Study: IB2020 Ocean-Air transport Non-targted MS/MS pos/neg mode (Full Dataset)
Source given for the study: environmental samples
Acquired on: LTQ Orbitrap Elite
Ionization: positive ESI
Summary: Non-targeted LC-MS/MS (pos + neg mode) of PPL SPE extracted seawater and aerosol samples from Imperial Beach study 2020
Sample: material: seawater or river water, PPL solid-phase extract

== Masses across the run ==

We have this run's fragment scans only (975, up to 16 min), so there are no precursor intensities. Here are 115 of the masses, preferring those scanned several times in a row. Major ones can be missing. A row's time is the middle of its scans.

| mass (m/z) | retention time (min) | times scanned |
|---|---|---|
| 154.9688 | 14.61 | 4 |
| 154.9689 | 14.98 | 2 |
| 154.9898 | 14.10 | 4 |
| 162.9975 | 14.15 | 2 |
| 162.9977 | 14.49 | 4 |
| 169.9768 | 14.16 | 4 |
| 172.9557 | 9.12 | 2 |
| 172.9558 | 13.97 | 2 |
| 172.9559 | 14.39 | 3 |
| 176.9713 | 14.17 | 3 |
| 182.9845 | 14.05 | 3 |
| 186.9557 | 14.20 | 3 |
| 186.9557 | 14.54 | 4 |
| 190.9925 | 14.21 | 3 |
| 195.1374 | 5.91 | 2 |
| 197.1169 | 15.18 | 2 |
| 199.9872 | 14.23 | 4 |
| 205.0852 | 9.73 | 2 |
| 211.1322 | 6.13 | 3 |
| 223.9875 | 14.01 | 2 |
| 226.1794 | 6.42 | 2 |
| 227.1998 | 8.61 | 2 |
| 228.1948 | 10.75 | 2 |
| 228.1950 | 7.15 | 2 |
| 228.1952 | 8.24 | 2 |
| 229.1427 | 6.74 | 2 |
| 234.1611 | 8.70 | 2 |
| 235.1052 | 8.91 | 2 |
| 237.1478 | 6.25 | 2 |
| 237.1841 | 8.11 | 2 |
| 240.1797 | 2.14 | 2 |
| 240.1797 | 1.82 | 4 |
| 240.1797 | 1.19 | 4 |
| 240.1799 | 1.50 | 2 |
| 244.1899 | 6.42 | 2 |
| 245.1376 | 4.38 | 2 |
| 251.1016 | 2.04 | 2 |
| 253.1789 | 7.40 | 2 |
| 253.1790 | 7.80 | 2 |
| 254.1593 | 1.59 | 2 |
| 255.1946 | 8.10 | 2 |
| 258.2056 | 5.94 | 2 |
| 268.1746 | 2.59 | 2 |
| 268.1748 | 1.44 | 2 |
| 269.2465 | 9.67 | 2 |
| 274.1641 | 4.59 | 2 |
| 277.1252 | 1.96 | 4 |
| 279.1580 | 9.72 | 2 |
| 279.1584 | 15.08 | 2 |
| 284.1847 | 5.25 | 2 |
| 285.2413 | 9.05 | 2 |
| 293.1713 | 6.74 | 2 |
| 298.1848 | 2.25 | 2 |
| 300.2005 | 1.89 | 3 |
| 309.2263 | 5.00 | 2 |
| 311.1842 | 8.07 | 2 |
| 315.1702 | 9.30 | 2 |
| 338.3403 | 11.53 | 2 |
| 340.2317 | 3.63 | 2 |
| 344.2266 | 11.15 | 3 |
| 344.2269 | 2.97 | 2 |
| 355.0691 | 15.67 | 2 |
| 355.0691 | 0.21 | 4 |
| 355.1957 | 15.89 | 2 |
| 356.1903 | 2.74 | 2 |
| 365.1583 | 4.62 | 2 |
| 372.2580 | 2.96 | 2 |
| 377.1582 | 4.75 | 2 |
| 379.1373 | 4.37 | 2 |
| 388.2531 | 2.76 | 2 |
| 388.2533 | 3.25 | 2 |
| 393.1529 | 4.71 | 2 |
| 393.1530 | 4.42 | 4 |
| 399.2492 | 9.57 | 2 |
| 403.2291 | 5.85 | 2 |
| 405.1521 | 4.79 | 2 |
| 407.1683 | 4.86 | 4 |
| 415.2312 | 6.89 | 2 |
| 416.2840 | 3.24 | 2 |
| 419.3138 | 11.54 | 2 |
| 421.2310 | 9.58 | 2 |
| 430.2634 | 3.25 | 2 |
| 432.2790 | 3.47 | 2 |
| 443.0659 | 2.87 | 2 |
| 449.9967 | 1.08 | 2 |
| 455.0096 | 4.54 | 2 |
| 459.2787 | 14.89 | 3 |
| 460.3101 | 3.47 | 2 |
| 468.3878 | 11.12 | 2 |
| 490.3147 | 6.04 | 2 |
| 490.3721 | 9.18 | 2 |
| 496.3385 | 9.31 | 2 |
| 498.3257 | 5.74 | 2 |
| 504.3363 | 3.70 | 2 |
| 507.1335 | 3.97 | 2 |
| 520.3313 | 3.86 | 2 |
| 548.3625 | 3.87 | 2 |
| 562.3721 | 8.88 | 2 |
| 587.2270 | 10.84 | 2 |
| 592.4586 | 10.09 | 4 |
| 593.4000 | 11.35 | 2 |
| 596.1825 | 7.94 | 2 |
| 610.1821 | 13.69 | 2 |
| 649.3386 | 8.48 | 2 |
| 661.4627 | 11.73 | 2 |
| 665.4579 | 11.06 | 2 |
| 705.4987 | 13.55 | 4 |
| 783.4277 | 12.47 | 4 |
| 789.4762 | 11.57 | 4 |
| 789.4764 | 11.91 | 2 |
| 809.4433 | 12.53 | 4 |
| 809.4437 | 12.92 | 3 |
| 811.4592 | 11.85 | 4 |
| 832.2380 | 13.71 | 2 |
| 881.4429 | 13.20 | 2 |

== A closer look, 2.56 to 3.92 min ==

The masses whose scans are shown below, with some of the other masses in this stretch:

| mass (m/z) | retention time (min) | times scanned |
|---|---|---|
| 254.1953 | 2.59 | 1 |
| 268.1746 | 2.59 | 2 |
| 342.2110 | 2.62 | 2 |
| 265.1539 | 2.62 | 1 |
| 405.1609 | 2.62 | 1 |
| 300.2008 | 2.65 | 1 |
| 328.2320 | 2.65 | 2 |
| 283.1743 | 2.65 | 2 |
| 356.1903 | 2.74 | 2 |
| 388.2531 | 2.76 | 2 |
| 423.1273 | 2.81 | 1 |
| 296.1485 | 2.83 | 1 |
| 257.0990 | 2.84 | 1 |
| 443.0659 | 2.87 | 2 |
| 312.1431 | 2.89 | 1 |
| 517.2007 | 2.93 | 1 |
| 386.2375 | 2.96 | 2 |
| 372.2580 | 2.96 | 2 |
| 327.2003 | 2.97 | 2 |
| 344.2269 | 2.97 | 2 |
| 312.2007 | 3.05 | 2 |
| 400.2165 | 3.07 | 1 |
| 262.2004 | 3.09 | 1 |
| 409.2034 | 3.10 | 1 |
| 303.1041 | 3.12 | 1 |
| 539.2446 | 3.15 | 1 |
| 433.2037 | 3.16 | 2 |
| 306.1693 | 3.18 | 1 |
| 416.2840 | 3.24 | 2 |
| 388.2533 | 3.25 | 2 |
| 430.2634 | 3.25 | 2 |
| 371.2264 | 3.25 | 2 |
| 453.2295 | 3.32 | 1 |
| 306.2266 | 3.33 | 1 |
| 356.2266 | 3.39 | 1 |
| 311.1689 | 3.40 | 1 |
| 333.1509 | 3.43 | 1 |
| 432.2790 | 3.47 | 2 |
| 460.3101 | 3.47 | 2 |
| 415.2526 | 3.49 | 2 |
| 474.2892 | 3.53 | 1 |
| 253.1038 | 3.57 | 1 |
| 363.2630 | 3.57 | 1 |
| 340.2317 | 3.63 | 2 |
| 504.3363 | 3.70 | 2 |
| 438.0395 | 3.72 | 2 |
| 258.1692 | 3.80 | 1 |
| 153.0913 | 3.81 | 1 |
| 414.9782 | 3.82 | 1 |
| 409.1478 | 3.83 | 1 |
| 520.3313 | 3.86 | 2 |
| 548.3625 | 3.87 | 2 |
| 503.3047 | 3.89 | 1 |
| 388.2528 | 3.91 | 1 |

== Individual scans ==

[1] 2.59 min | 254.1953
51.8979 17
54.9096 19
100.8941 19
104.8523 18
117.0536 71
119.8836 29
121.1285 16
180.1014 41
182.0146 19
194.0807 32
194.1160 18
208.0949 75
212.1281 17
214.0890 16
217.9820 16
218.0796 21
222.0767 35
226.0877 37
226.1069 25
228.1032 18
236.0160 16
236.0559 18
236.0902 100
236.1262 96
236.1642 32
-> Tentative composition C11H28NO5+. A better scan would help confirm this.

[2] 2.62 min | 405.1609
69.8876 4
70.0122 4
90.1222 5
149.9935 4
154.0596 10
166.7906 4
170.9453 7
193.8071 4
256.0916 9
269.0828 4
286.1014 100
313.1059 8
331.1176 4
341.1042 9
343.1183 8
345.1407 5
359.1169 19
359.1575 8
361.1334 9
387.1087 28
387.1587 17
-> Mass differences fit C2H6O to 359.1169. By mass alone: 154.0596 C6H8N3O2+.

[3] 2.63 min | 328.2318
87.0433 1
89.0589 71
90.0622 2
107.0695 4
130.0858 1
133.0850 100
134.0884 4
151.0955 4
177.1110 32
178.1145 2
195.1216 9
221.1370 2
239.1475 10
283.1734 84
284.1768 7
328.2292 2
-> Tentatively CCOCCOCCOCCOCCOCCOCCO (C14H30O7, [M+NH4]+). Likely class: Organooxygen compounds.
Peak formulas, by exact mass: m/z 89.0589 C4H9O2+; m/z 107.0695 C4H11O3+; m/z 133.0850 C6H13O3+; m/z 177.1110 C8H17O4+; m/z 195.1216 C8H19O5+; m/z 239.1475 C10H23O6+ loss of C4H11NO; m/z 283.1734 C12H27O7+ loss of C2H7N; m/z 328.2292 C14H34NO7+ precursor
Possible structures for C14H30O7 [M+NH4]+ (probability): CCOCCOCCOCCOCCOCCOCCO 0.63; something else 0.37

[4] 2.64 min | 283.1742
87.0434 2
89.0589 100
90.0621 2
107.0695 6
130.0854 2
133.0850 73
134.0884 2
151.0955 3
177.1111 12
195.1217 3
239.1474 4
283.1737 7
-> Putatively Hexaethylene glycol (C12H26O7, [M+H]+): OCCOCCOCCOCCOCCOCCO. Belongs to Organic oxygen compounds > Organooxygen compounds.
Peak formulas, by exact mass: m/z 87.0434 C4H7O2+; m/z 89.0589 C4H9O2+ (piece *CCOCCO); m/z 133.0850 C6H13O3+ (piece *CCOCCOCCO); m/z 151.0955 C6H15O4+ (piece *OCCOCCOCCO); m/z 177.1111 C8H17O4+ (piece *CCOCCOCCOCCO); m/z 195.1217 C8H19O5+ (piece *OCCOCCOCCOCCO); m/z 239.1474 C10H23O6+ loss of C2H4O; m/z 283.1737 C12H27O7+ precursor

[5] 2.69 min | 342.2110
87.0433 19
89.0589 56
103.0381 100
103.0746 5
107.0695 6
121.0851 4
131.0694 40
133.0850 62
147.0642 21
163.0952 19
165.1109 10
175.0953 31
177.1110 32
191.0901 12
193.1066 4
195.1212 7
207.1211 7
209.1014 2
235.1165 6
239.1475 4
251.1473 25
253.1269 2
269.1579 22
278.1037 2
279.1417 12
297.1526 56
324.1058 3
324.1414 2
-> [M+NH4]+ of C14H28O8; a weak lead is CCOC(=O)COCCOCCOCCOCCOCCO or something close to it.
Peak formulas, by exact mass: m/z 87.0433 C4H7O2+; m/z 89.0589 C4H9O2+; m/z 103.0381 C4H7O3+; m/z 103.0746 C5H11O2+; m/z 107.0695 C4H11O3+; m/z 121.0851 C5H13O3+; m/z 131.0694 C6H11O3+; m/z 133.0850 C6H13O3+; m/z 147.0642 C6H11O4+; m/z 163.0952 C7H15O4+; m/z 165.1109 C7H17O4+; m/z 175.0953 C8H15O4+; m/z 177.1110 C8H17O4+; m/z 195.1212 C8H19O5+; m/z 207.1211 C9H19O5+; m/z 239.1475 C10H23O6+; m/z 251.1473 C11H23O6+ loss of C3H9NO2; m/z 269.1579 C11H25O7+ loss of C3H7NO; m/z 279.1417 C12H23O7+; m/z 297.1526 C12H25O8+ loss of C2H7N
Possible structures for C14H28O8 [M+NH4]+ (probability): CCOC(=O)COCCOCCOCCOCCOCCO 0.42; something else 0.58

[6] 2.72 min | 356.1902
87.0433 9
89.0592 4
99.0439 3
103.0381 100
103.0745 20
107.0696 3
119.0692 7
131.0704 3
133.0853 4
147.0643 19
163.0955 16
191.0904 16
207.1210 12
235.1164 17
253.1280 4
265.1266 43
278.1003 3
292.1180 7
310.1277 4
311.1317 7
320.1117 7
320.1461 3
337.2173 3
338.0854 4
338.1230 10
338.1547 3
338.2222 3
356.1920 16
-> Likely formula C14H26O9 ([M+NH4]+, ion C14H30NO9+).
Peak formulas, by exact mass: m/z 87.0433 C4H7O2+; m/z 103.0381 C4H7O3+; m/z 103.0745 C5H11O2+; m/z 119.0692 C5H11O3+; m/z 147.0643 C6H11O4+; m/z 163.0955 C7H15O4+; m/z 191.0904 C8H15O5+; m/z 207.1210 C9H19O5+; m/z 235.1164 C10H19O6+; m/z 265.1266 C11H21O7+ loss of C3H9NO2; m/z 311.1317 C12H23O9+ loss of C2H7N; m/z 356.1920 C14H30NO9+ precursor
Possible structures for C14H26O9 [M+NH4]+ (probability): CCOC(=O)COCCOCCOCCOCCOCC(=O)O 0.21; something else 0.79

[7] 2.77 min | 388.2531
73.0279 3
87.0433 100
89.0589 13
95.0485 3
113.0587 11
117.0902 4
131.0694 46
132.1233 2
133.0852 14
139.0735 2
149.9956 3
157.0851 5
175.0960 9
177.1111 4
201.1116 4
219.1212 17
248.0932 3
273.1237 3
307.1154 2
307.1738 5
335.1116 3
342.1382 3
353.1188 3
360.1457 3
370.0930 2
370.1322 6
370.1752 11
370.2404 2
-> [M+NH4]+ of C16H34O9; a weak lead is Octaethylene glycol, OCCOCCOCCOCCOCCOCCOCCOCCO or something close to it. Likely class: Organooxygen compounds.
Peak formulas, by exact mass: m/z 87.0433 C4H7O2+; m/z 89.0589 C4H9O2+; m/z 113.0587 C6H9O2+; m/z 117.0902 C6H13O2+; m/z 131.0694 C6H11O3+; m/z 133.0852 C6H13O3+; m/z 157.0851 C8H13O3+; m/z 175.0960 C8H15O4+; m/z 201.1116 C10H17O4+; m/z 307.1738 C14H27O7+
Possible structures for C16H34O9 [M+NH4]+ (probability): Octaethylene glycol, OCCOCCOCCOCCOCCOCCOCCOCCO 0.45; something else 0.55

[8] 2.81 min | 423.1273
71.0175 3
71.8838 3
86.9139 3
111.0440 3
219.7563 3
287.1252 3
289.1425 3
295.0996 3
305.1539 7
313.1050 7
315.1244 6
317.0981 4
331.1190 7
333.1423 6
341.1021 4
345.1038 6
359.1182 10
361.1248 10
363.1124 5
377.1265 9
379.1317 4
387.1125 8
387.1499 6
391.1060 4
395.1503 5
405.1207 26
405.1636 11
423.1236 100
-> Tentative composition C20H23O10+.

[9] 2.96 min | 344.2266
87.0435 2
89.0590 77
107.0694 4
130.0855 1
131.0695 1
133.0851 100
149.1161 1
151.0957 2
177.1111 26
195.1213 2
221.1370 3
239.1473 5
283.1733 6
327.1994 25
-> heptaethylene glycol, OCCOCCOCCOCCOCCOCCOCCO; C14H30O8, [M+NH4]+. No standard was run. Likely class: Organooxygen compounds.
Peak formulas, by exact mass: m/z 89.0590 C4H9O2+ (piece *CCOCCO); m/z 133.0851 C6H13O3+ (piece *CCOCCOCCO); m/z 177.1111 C8H17O4+ (piece *CCOCCOCCOCCO); m/z 239.1473 C10H23O6+ (piece *OCCOCCOCCOCCOCCO); m/z 283.1733 C12H27O7+ (piece *OCCOCCOCCOCCOCCOCCO); m/z 327.1994 C14H31O8+ loss of NH3
Possible structures for C14H30O8 [M+NH4]+ (probability): heptaethylene glycol, OCCOCCOCCOCCOCCOCCOCCO 0.96; something else 0.04

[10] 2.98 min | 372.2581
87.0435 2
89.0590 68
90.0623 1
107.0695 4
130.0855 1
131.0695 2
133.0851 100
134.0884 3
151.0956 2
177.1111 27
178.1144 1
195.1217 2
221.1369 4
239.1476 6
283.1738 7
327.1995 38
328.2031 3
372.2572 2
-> Likely formula C16H34O8 ([M+NH4]+, ion C16H38NO8+). Likely class: Organooxygen compounds.
Peak formulas, by exact mass: m/z 89.0590 C4H9O2+; m/z 133.0851 C6H13O3+; m/z 177.1111 C8H17O4+; m/z 239.1476 C10H23O6+; m/z 283.1738 C12H27O7+ loss of C4H11NO; m/z 327.1995 C14H31O8+ loss of C2H7N; m/z 372.2572 C16H38NO8+ precursor
Possible structures for C16H34O8 [M+NH4]+ (probability): CCOCCOCCOCCOCCOCCOCCOCCO 0.20; something else 0.80

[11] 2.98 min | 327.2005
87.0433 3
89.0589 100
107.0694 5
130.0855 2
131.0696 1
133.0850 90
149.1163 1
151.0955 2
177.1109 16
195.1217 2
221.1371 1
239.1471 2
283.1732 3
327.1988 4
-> Ion formula C14H31O8+; adduct and structure open.
Peak formulas, by exact mass: m/z 89.0589 C4H9O2+; m/z 107.0694 C4H11O3+; m/z 133.0850 C6H13O3+; m/z 177.1109 C8H17O4+; m/z 327.1988 C14H31O8+ precursor

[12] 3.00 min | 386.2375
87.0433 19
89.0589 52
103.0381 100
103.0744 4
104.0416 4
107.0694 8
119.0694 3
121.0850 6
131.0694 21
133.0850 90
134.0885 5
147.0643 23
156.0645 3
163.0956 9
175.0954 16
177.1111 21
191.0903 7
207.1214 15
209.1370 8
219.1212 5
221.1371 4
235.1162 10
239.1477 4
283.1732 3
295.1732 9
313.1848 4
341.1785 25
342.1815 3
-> Likely formula C16H32O9 ([M+NH4]+, ion C16H36NO9+).
Peak formulas, by exact mass: m/z 87.0433 C4H7O2+; m/z 89.0589 C4H9O2+; m/z 103.0381 C4H7O3+; m/z 103.0744 C5H11O2+; m/z 107.0694 C4H11O3+; m/z 121.0850 C5H13O3+; m/z 131.0694 C6H11O3+; m/z 133.0850 C6H13O3+; m/z 147.0643 C6H11O4+; m/z 163.0956 C7H15O4+; m/z 175.0954 C8H15O4+; m/z 177.1111 C8H17O4+; m/z 191.0903 C8H15O5+; m/z 207.1214 C9H19O5+; m/z 209.1370 C9H21O5+; m/z 239.1477 C10H23O6+; m/z 295.1732 C13H27O7+ loss of C3H9NO2; m/z 341.1785 C14H29O9+ loss of C2H7N
Possible structures for C16H32O9 [M+NH4]+ (probability): CCOC(=O)COCCOCCOCCOCCOCCOCCO 0.14; something else 0.86

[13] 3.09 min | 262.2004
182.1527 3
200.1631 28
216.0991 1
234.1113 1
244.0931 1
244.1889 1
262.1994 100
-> Likely formula C13H27NO4 ([M+H]+, ion C13H28NO4+).
Peak formulas, by exact mass: m/z 182.1527 C11H20NO+; m/z 200.1631 C11H22NO2+ loss of C2H6O2; m/z 262.1994 C13H28NO4+ precursor
Possible structures for C13H27NO4 [M+H]+ (probability): O=C(CCCCCCCCO)NCCOCCO (in silico) 0.15; something else 0.85

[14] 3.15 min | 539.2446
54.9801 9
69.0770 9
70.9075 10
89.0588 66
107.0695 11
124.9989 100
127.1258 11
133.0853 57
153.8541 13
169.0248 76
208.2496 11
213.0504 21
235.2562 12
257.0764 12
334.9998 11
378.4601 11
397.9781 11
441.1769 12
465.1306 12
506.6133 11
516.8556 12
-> Likely formula C20H43O14P ([M+H]+, ion C20H44O14P+). Likely class: Organic phosphoric acids and derivatives.
Peak formulas, by exact mass: m/z 89.0588 C4H9O2+; m/z 107.0695 C4H11O3+; m/z 124.9989 C2H6O4P+; m/z 133.0853 C6H13O3+; m/z 169.0248 C4H10O5P+; m/z 213.0504 C6H14O6P+; m/z 257.0764 C8H18O7P+
Possible structures for C20H43O14P [M+H]+ (probability): O=P(O)(O)OCCOCCOCCOCCOCCOCCOCCOCCOCCOCCO (in silico) 0.09; O=P(O)(OCCOCCOCCOCCOCCO)OCCOCCOCCOCCOCCO (in silico) 0.08; something else 0.83

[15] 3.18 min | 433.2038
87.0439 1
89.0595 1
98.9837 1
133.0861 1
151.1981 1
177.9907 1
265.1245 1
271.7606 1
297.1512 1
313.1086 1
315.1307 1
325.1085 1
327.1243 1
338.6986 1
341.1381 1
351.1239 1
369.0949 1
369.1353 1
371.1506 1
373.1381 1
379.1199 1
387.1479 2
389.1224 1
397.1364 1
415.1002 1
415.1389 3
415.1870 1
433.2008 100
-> By mass alone: 89.0595 C4H9O2+, 87.0439 C4H7O2+.

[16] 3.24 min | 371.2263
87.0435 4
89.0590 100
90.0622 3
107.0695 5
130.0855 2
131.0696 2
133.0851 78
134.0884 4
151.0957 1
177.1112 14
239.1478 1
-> Ion formula C16H35O9+; adduct and structure open. Likely class: Organooxygen compounds.
Peak formulas, by exact mass: m/z 89.0590 C4H9O2+; m/z 107.0695 C4H11O3+; m/z 133.0851 C6H13O3+; m/z 177.1112 C8H17O4+

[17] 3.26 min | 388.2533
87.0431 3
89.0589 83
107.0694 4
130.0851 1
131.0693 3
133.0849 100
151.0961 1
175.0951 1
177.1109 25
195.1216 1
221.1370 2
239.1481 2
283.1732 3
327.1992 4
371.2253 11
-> Octaethylene glycol, OCCOCCOCCOCCOCCOCCOCCOCCO; C16H34O9, [M+NH4]+. No standard was run. Likely class: Organooxygen compounds.
Peak formulas, by exact mass: m/z 89.0589 C4H9O2+ (piece *CCOCCO); m/z 107.0694 C4H11O3+ (piece *OCCOCCO); m/z 133.0849 C6H13O3+ (piece *CCOCCOCCO); m/z 177.1109 C8H17O4+ (piece *CCOCCOCCOCCO); m/z 327.1992 C14H31O8+ (piece *OCCOCCOCCOCCOCCOCCOCCO); m/z 371.2253 C16H35O9+ loss of NH3
Possible structures for C16H34O9 [M+NH4]+ (probability): Octaethylene glycol, OCCOCCOCCOCCOCCOCCOCCOCCO 0.90; something else 0.10

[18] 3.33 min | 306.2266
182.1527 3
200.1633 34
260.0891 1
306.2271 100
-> Likely formula C15H31NO5 ([M+H]+, ion C15H32NO5+).
Peak formulas, by exact mass: m/z 200.1633 C11H22NO2+; m/z 306.2271 C15H32NO5+ precursor
Possible structures for C15H31NO5 [M+H]+ (probability): 9-hydroxy-N-[2-[2-(2-hydroxyethoxy)ethoxy]ethyl]nonanamide, O=C(CCCCCCCCO)NCCOCCOCCO 0.40; something else 0.60

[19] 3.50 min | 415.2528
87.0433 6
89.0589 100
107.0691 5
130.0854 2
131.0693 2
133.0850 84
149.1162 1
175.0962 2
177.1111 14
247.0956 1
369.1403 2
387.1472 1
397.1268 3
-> C18H38O10, [M+H]+: Nonaethylene glycol or an isomer (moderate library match). OCCOCCOCCOCCOCCOCCOCCOCCOCCO. Class: Organooxygen compounds.
Peak formulas, by exact mass: m/z 87.0433 C4H7O2+; m/z 89.0589 C4H9O2+; m/z 107.0691 C4H11O3+; m/z 131.0693 C6H11O3+; m/z 133.0850 C6H13O3+; m/z 175.0962 C8H15O4+; m/z 177.1111 C8H17O4+

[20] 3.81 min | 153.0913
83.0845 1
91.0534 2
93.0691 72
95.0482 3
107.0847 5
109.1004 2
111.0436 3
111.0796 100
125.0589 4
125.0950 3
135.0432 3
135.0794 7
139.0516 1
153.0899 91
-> Mass differences fit C2H2O to 111.0796, C2H4O2 to 93.0691. By mass alone: 135.0794 C9H11O+, 111.0796 C7H11O+, 93.0691 C7H9+.

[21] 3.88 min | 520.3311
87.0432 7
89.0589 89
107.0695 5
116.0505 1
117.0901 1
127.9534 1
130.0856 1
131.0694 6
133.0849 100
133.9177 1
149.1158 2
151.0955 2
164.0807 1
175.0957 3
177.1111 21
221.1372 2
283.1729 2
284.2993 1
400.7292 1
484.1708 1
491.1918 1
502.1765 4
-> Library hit: undecaethylene glycol; C22H46O12; [M+NH4]+; OCCOCCOCCOCCOCCOCCOCCOCCOCCOCCOCCO. A positional isomer or stereoisomer could give the same spectrum. (Organic oxygen compounds > Organooxygen compounds).
Peak formulas, by exact mass: m/z 87.0432 C4H7O2+; m/z 89.0589 C4H9O2+ (piece *CCOCCO); m/z 131.0694 C6H11O3+; m/z 133.0849 C6H13O3+ (piece *CCOCCOCCO); m/z 175.0957 C8H15O4+; m/z 177.1111 C8H17O4+ (piece *CCOCCOCCOCCO); m/z 221.1372 C10H21O5+ (piece *CCOCCOCCOCCOCCO)

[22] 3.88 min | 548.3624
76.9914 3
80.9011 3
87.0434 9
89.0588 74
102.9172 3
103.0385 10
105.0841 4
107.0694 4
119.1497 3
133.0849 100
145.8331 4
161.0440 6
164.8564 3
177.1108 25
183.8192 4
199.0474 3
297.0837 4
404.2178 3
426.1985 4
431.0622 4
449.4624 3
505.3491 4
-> Likely formula C24H50O12 ([M+NH4]+, ion C24H54NO12+). Likely class: Organooxygen compounds.
Peak formulas, by exact mass: m/z 87.0434 C4H7O2+; m/z 89.0588 C4H9O2+; m/z 103.0385 C4H7O3+; m/z 133.0849 C6H13O3+; m/z 161.0440 C6H9O5+; m/z 177.1108 C8H17O4+
Possible structures for C24H50O12 [M+NH4]+ (probability): CCOCCOCCOCCOCCOCCOCCOCCOCCOCCOCCOCCO (in silico) 0.13; something else 0.87

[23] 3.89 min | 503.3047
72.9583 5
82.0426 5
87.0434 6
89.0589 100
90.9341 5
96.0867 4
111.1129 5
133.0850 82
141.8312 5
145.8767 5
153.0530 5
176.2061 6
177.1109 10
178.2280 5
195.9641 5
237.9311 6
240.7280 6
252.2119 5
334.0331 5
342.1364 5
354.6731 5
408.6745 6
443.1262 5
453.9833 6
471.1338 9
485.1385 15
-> Elutes with scan 21, and together they fit one molecule, C22H46O12, as [M+NH4]+ there and [M+H]+ here. Likely undecaethylene glycol, OCCOCCOCCOCCOCCOCCOCCOCCOCCOCCOCCO (C22H46O12, [M+H]+). Likely class: Organooxygen compounds. A better scan would help confirm this.
Peak formulas, by exact mass: m/z 87.0434 C4H7O2+; m/z 89.0589 C4H9O2+ (piece *CCOCCO); m/z 133.0850 C6H13O3+ (piece *CCOCCOCCO); m/z 153.0530 C8H9O3+; m/z 177.1109 C8H17O4+ (piece *CCOCCOCCOCCO)
Possible structures for C22H46O12 [M+H]+ (probability): undecaethylene glycol, OCCOCCOCCOCCOCCOCCOCCOCCOCCOCCOCCO 0.78; something else 0.22

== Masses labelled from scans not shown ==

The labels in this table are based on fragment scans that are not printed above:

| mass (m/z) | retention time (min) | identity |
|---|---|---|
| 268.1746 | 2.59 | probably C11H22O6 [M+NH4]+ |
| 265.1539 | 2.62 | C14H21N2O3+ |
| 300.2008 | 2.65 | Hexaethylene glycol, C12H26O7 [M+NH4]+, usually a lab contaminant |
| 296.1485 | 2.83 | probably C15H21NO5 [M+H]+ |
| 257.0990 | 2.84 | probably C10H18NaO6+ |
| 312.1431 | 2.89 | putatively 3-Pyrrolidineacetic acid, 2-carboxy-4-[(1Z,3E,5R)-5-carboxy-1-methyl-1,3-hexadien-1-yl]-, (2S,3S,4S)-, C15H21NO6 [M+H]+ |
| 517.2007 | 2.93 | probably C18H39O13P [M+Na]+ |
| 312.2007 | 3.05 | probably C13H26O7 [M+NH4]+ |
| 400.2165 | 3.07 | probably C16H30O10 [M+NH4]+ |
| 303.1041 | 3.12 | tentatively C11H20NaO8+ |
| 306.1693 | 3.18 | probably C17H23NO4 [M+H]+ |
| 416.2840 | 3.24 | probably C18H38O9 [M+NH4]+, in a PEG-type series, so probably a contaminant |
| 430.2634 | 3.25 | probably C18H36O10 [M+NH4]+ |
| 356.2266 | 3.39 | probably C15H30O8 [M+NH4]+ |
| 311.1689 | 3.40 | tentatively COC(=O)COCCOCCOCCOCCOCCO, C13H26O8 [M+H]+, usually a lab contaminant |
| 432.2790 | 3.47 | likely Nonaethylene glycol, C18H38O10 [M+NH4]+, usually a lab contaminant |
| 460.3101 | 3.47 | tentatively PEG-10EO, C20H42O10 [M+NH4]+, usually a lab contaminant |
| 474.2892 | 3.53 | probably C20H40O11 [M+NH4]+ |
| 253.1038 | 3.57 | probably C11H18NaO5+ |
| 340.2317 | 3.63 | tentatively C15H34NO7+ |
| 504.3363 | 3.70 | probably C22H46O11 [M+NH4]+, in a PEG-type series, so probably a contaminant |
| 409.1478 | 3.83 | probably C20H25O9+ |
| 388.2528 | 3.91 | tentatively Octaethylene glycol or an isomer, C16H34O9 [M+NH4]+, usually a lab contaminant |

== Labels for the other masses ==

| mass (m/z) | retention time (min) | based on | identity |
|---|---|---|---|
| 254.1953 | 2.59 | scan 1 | tentatively C11H28NO5+ |
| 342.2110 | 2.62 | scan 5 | tentatively CCOC(=O)COCCOCCOCCOCCOCCO or an isomer, C14H28O8 [M+NH4]+, usually a lab contaminant |
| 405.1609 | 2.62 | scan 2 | unlabelled |
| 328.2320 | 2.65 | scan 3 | tentatively CCOCCOCCOCCOCCOCCOCCO, C14H30O7 [M+NH4]+, usually a lab contaminant |
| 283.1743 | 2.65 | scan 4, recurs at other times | putatively Hexaethylene glycol, C12H26O7 [M+H]+, usually a lab contaminant (perhaps background, or a peak's tail) |
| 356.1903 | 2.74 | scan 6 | probably C14H26O9 [M+NH4]+ |
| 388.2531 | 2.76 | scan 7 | tentatively Octaethylene glycol or an isomer, C16H34O9 [M+NH4]+, usually a lab contaminant |
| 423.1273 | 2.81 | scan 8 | tentatively C20H23O10+ |
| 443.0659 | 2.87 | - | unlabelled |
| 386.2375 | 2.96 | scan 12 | probably C16H32O9 [M+NH4]+ |
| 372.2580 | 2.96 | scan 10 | probably C16H34O8 [M+NH4]+, in a PEG-type series, so probably a contaminant |
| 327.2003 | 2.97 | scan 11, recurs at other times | C14H31O8+ (perhaps background, or a peak's tail) |
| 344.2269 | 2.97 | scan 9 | heptaethylene glycol, C14H30O8 [M+NH4]+, usually a lab contaminant |
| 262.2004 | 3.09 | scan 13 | probably C13H27NO4 [M+H]+ |
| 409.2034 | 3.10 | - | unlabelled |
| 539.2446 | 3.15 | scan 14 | probably C20H43O14P [M+H]+ |
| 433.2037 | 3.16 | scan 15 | unlabelled |
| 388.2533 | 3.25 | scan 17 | Octaethylene glycol, C16H34O9 [M+NH4]+, usually a lab contaminant |
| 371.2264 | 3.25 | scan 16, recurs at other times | C16H35O9+ (perhaps background, or a peak's tail) |
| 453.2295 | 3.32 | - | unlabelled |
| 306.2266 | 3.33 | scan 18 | probably C15H31NO5 [M+H]+ |
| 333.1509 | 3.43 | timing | probably [M+Na]+ of the molecule that gives 311.1689 (tentatively COC(=O)COCCOCCOCCOCCOCCO), usually a lab contaminant |
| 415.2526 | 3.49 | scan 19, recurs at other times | tentatively Nonaethylene glycol or an isomer, C18H38O10 [M+H]+, usually a lab contaminant (perhaps background, or a peak's tail) |
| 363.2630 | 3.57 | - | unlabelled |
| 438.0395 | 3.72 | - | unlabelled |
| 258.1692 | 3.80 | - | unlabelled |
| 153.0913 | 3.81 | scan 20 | unlabelled |
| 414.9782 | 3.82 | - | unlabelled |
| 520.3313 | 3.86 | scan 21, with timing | probably [M+NH4]+ of the molecule that gives 503.3047 (likely undecaethylene glycol), usually a lab contaminant |
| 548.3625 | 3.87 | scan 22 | probably C24H50O12 [M+NH4]+, in a PEG-type series, so probably a contaminant |
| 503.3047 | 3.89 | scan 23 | likely undecaethylene glycol, C22H46O12 [M+H]+, usually a lab contaminant |

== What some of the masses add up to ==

- At 3.40 min, 2 masses probably come from one molecule, tentatively COC(=O)COCCOCCOCCOCCOCCO (C13H26O8), usually a lab contaminant: 311.1689 [M+H]+ and 333.1509 [M+Na]+.
- At 3.89 min, 2 masses probably come from one molecule, likely undecaethylene glycol (C22H46O12), usually a lab contaminant: 503.3047 [M+H]+ and 520.3313 [M+NH4]+.